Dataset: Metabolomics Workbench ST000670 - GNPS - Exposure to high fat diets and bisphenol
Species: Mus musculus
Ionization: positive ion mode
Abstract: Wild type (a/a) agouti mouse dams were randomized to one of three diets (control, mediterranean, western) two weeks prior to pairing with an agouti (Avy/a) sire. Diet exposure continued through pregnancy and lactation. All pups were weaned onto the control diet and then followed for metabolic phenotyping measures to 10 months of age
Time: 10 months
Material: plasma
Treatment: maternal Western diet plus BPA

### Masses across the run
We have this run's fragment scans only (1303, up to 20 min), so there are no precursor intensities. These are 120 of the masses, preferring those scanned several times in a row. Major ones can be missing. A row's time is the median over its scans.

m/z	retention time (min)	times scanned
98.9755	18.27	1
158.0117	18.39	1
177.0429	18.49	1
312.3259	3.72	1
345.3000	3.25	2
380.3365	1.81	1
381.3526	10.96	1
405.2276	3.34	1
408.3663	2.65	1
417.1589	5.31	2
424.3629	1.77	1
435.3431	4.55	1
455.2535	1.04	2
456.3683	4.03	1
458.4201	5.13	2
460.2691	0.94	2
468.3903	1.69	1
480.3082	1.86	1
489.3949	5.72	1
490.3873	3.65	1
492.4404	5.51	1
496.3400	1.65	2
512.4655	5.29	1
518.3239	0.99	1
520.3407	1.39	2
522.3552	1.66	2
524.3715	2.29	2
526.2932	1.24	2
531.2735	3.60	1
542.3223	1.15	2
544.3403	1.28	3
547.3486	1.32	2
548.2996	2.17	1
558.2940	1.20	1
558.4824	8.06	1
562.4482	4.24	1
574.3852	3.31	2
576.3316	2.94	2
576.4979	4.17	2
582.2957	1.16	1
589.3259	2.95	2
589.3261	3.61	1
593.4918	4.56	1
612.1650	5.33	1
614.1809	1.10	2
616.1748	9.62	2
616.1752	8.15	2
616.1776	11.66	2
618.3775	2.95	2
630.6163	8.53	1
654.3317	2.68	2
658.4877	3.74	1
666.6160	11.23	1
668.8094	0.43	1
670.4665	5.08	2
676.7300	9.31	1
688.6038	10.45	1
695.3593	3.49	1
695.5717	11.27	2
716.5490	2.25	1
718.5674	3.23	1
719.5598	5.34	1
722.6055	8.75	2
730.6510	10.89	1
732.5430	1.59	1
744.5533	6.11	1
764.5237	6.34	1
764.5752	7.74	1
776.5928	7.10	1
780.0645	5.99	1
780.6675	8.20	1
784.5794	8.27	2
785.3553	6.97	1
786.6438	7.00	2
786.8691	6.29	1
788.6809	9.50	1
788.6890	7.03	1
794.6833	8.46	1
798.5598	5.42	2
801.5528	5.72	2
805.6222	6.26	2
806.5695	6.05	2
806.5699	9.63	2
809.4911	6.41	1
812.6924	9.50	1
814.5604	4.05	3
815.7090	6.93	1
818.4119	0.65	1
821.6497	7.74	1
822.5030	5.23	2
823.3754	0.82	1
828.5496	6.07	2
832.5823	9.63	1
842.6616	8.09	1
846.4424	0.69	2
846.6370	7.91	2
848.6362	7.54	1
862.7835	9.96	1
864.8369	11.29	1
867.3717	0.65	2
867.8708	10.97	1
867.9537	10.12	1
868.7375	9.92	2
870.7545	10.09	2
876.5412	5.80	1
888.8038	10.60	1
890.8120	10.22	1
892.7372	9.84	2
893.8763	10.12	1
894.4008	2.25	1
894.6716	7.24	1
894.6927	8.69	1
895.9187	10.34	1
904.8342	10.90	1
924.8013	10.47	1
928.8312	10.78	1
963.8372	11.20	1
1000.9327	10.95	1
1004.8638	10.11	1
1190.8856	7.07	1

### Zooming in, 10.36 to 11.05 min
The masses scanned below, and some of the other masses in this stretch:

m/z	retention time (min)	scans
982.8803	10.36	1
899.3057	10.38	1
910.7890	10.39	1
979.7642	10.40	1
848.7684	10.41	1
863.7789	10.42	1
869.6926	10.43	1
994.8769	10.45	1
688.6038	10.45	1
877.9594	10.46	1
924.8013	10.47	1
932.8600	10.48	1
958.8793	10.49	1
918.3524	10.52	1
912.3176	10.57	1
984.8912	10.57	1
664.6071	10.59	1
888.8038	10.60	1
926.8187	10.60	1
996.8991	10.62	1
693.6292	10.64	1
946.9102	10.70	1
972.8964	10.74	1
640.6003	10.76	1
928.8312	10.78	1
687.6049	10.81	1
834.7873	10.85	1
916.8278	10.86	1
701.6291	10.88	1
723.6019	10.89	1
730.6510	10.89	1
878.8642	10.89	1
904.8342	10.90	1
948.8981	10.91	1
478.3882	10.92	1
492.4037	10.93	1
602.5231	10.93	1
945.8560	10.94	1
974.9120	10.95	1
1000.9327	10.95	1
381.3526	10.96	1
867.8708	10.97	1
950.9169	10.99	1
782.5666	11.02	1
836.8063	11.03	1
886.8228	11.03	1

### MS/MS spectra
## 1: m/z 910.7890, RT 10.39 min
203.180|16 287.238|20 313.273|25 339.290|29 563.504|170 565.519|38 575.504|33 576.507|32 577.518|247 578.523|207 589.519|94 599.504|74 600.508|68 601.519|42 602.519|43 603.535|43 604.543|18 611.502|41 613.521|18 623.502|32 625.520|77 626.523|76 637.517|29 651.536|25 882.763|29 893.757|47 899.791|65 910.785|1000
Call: Level 3: TG 55:6 | C58H100O6 | [M+NH4]+.
Annotated peaks: 203.180 = C15H23+; 287.238 = C20H31O+; 313.273 = C19H37O3+; 339.290 = C21H39O3+; 563.504 = C36H67O4+; 565.519 = C36H69O4+; 575.504 = C37H67O4+; 577.518 = C37H69O4+; 589.519 = C38H69O4+; 599.504 = C39H67O4+; 600.508 = C39H68O4+•; 601.519 = C39H69O4+; 602.519 = C38H68NO4+; 603.535 = C39H71O4+; 611.502 = C40H67O4+; 613.521 = C40H69O4+; 623.502 = C41H67O4+; 625.520 = C41H69O4+; 637.517 = C42H69O4+; 651.536 = C43H71O4+; 882.763 = C57H102O6+•; 893.757 = C58H101O6+; 910.785 = precursor

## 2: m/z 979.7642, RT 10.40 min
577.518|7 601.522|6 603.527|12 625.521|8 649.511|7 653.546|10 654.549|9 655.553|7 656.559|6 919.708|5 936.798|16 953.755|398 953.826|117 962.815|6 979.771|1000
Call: Tentative composition C63H104NaO6+.

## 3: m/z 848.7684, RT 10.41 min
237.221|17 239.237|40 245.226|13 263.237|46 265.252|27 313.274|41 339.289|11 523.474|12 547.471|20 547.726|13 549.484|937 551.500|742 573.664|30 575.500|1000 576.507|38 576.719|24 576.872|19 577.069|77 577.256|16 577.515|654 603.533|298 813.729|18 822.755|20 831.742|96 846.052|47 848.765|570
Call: Lipid: TG 50:2 (C53H98O6, [M+NH4]+). Only the total of carbons and double bonds is known.
Annotated peaks: 239.237 = C16H31O+; 263.237 = C18H31O+; 313.274 = C19H37O3+; 549.484 = C35H65O4+; 551.500 = C35H67O4+; 575.500 = C37H67O4+; 603.533 = C39H71O4+; 831.742 = C53H99O6+; 848.765 = precursor

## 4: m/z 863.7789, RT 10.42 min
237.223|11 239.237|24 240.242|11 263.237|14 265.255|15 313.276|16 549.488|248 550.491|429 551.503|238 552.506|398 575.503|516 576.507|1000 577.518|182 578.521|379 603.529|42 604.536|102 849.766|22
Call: The ion is C53H103N2O6+. Another ion of the same compound would help confirm this.
Annotated peaks: 551.503 = C35H67O4+; 603.529 = C34H71N2O6+

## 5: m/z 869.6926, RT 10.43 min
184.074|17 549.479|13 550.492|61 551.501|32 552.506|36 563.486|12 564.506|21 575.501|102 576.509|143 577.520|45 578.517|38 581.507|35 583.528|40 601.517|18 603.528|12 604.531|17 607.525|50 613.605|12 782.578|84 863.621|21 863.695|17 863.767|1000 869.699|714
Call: Appears at about the same time as scan 3, and together they fit one molecule, C53H98O6, as [M+NH4]+ there and [M+K]+ here. That would make the ion C53H98KO6+.

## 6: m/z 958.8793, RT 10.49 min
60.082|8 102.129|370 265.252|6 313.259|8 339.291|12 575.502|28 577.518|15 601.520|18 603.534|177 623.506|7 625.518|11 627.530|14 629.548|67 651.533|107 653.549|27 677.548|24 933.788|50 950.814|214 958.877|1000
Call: The ion is C61H116NO6+.
Annotated peaks: 575.502 = C37H67O4+; 577.518 = C37H69O4+; 601.520 = C39H69O4+; 603.534 = C39H71O4+; 629.548 = C41H73O4+; 958.877 = precursor

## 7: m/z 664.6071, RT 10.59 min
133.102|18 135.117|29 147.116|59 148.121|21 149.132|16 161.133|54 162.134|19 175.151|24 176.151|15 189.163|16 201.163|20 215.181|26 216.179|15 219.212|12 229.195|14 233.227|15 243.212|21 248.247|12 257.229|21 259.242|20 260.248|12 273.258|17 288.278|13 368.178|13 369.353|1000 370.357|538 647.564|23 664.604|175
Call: Small ions: 161.133 C12H17+, 147.116 C11H15+.

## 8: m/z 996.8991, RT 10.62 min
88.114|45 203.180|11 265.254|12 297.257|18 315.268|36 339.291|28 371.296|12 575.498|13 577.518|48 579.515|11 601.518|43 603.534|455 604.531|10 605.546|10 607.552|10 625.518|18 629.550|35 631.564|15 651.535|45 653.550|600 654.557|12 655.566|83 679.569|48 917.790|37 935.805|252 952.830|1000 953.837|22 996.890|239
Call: Tentative composition C64H118NO6+. Class: Glycerolipids.
Annotated peaks: 577.518 = C37H69O4+; 601.518 = C39H69O4+; 603.534 = C39H71O4+; 653.550 = C43H73O4+; 655.566 = C43H75O4+; 952.830 = C61H110NO6+; 996.890 = precursor

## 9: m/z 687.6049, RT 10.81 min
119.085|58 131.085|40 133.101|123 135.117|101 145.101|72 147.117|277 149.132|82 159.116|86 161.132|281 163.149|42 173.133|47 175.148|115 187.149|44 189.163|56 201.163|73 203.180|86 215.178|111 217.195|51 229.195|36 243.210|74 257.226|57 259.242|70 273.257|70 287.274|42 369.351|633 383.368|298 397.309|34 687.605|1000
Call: Likely SE 28:1/20:4, CCCCCC=CCC=CCC=CCC=CCCCC(=O)OC1CCC2(C)C(=CCC3C2CCC2(C)C(C(C)CCC(C)C(C)C)CCC32)C1 or a close isomer (C48H78O2, [M+H]+).
Annotated peaks: 119.085 = C9H11+; 131.085 = C10H11+; 133.101 = C10H13+; 135.117 = C10H15+; 145.101 = C11H13+; 147.117 = C11H15+; 149.132 = C11H17+; 159.116 = C12H15+; 161.132 = C12H17+; 163.149 = C12H19+; 173.133 = C13H17+; 175.148 = C13H19+; 187.149 = C14H19+; 189.163 = C14H21+; 201.163 = C15H21+; 203.180 = C15H23+; 217.195 = C16H25+; 229.195 = C17H25+; 243.210 = C18H27+; 257.226 = C19H29+; 259.242 = C19H31+; 273.257 = C20H33+; 287.274 = C21H35+; 369.351 = C27H45+; 383.368 = C28H47+; 397.309 = C27H41O2+; 687.605 = precursor
Structure candidates for C48H78O2 [M+H]+, most likely first: 38% SE 28:1/20:4, CCCCCC=CCC=CCC=CCC=CCCCC(=O)OC1CCC2(C)C(=CCC3C2CCC2(C)C(C(C)CCC(C)C(C)C)CCC32)C1; 9% C=C(CCC(C)C1CCC2(C)C3CCC4C(C)C(OC(=O)CCCCCCCC=CCC=CCC=CCC)CCC45CC35CCC12C)C(C)C; 3% CCCCCC=CCC=CCC=CCCCCCCC(=O)OC1CCC2(C)C(=CCC3C2CCC2(C)C(C(C)C=CC(C)C(C)C)CCC32)C1; 50% something else

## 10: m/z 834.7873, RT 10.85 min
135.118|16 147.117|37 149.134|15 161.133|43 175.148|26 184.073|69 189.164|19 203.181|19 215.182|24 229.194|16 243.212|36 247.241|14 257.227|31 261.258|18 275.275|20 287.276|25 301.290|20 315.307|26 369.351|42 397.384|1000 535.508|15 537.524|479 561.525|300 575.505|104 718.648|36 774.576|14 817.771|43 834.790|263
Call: Tentative composition C53H104NO5+.
Annotated peaks: 161.133 = C12H17+; 369.351 = C27H45+; 397.384 = C29H49+; 537.524 = C35H69O3+; 561.525 = C37H69O3+; 817.771 = C53H101O5+; 834.790 = precursor

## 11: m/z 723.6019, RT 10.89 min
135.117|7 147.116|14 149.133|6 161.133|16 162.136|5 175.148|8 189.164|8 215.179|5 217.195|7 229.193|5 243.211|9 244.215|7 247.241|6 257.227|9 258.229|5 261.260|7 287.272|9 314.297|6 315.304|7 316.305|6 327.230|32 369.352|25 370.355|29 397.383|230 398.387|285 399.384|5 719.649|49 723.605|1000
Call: Probably CE 22:4, C49H80O2, as [M+Na]+. Another ion of the same compound would help confirm this.
Annotated peaks: 147.116 = C11H15+; 161.133 = C12H17+; 369.352 = C27H45+; 723.605 = precursor

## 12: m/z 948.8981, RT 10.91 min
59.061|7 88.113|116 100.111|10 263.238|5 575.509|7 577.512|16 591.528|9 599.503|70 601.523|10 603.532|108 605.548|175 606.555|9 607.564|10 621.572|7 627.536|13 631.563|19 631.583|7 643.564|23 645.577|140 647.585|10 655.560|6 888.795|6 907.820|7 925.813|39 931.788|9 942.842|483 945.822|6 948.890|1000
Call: The ion is C60H118NO6+. A better scan would help confirm this.

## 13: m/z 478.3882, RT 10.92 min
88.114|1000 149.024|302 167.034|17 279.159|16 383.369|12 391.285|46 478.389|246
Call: Tentative composition C29H52NO4+. Some main peaks are unassigned, so the spectrum may be mixed.

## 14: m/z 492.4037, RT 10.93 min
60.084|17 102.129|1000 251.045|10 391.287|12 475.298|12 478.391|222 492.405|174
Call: Tentative composition C30H54NO4+. A better scan would help confirm this.

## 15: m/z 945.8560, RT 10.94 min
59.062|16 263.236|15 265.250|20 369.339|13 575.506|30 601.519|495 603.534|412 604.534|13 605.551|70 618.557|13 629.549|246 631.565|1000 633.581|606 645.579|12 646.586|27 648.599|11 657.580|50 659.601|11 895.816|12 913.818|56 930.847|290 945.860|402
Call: Tentative composition C59H113N2O6+. Another ion of the same compound would help confirm this.

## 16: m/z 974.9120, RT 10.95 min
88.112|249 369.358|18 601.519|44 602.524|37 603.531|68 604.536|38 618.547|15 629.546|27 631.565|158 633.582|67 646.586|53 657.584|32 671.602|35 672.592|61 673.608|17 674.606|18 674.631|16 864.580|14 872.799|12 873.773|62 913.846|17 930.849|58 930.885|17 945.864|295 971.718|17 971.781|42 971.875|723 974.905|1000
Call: Tentative composition C62H120NO6+.

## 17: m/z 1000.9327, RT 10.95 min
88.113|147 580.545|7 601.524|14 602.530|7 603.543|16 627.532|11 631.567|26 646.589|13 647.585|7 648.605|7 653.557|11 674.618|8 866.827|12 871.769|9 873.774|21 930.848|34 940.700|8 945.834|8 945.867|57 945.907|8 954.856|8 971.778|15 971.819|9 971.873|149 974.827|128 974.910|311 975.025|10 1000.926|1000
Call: Tentative composition C64H122NO6+.
Annotated peaks: 601.524 = C39H69O4+; 631.567 = C41H75O4+; 930.848 = C59H112NO6+; 945.867 = C60H115NO6+•; 974.910 = C62H120NO6+; 1000.926 = precursor

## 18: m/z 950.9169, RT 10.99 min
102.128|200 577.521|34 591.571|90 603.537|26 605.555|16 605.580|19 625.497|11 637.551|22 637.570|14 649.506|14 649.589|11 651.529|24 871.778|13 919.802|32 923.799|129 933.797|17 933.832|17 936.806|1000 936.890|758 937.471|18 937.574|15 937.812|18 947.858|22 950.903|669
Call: Tentative composition C60H120NO6+. A better scan would help confirm this.

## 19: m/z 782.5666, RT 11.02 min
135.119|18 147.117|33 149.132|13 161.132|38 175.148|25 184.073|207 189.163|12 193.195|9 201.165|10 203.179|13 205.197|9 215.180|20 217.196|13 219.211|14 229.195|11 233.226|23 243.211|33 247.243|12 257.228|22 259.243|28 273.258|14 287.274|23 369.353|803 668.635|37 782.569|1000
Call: C44H81NO8P+; most likely C44H80NO8P as [M+H]+. No structure assigned.
Annotated peaks: 147.117 = C11H15+; 161.132 = C12H17+; 184.073 = C5H15NO4P+; 243.211 = C18H27+; 369.353 = C27H45+; 782.569 = precursor

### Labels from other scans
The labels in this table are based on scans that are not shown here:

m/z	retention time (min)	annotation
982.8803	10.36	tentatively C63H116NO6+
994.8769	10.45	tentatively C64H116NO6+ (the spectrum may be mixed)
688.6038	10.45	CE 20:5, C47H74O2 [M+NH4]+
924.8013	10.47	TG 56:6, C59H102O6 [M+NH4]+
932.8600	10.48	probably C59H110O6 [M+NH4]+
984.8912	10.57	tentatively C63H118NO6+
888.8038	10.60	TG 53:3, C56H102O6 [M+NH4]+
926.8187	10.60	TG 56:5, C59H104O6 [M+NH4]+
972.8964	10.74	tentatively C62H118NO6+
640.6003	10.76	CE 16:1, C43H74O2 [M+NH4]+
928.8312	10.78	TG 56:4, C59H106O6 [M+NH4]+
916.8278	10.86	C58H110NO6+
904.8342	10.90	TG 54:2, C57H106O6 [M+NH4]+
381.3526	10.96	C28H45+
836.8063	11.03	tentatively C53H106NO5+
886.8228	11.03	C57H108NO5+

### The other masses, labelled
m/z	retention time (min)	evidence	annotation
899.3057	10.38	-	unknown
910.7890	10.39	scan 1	TG 55:6, C58H100O6 [M+NH4]+
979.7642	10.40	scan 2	tentatively C63H104NaO6+
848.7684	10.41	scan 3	TG 50:2, C53H98O6 [M+NH4]+
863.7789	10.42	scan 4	probably C53H103N2O6+
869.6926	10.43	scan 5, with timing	probably [M+K]+ of the molecule that gives 848.7684 (TG 50:2)
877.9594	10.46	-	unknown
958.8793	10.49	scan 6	C61H116NO6+
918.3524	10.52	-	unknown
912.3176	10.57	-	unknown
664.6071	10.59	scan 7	unknown
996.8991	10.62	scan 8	tentatively C64H118NO6+
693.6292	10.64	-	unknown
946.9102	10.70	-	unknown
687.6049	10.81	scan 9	likely SE 28:1/20:4 or an isomer, C48H78O2 [M+H]+
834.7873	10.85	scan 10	tentatively C53H104NO5+
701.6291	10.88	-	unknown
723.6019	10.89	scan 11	likely CE 22:4, C49H80O2 [M+Na]+
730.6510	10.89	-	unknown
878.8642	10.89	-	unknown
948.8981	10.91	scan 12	probably C60H118NO6+
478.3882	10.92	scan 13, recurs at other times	tentatively C29H52NO4+ (the spectrum may be mixed) (perhaps background, or a peak's tail)
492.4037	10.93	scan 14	tentatively C30H54NO4+
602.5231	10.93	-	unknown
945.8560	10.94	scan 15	tentatively C59H113N2O6+
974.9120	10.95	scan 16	tentatively C62H120NO6+
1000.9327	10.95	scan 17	tentatively C64H122NO6+
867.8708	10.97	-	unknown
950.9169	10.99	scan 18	tentatively C60H120NO6+
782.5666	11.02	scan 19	probably C44H80NO8P [M+H]+

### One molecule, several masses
- At 10.41 min, 2 masses probably come from one molecule, TG 50:2 (C53H98O6): 848.7684 [M+NH4]+ and 869.6926 [M+K]+.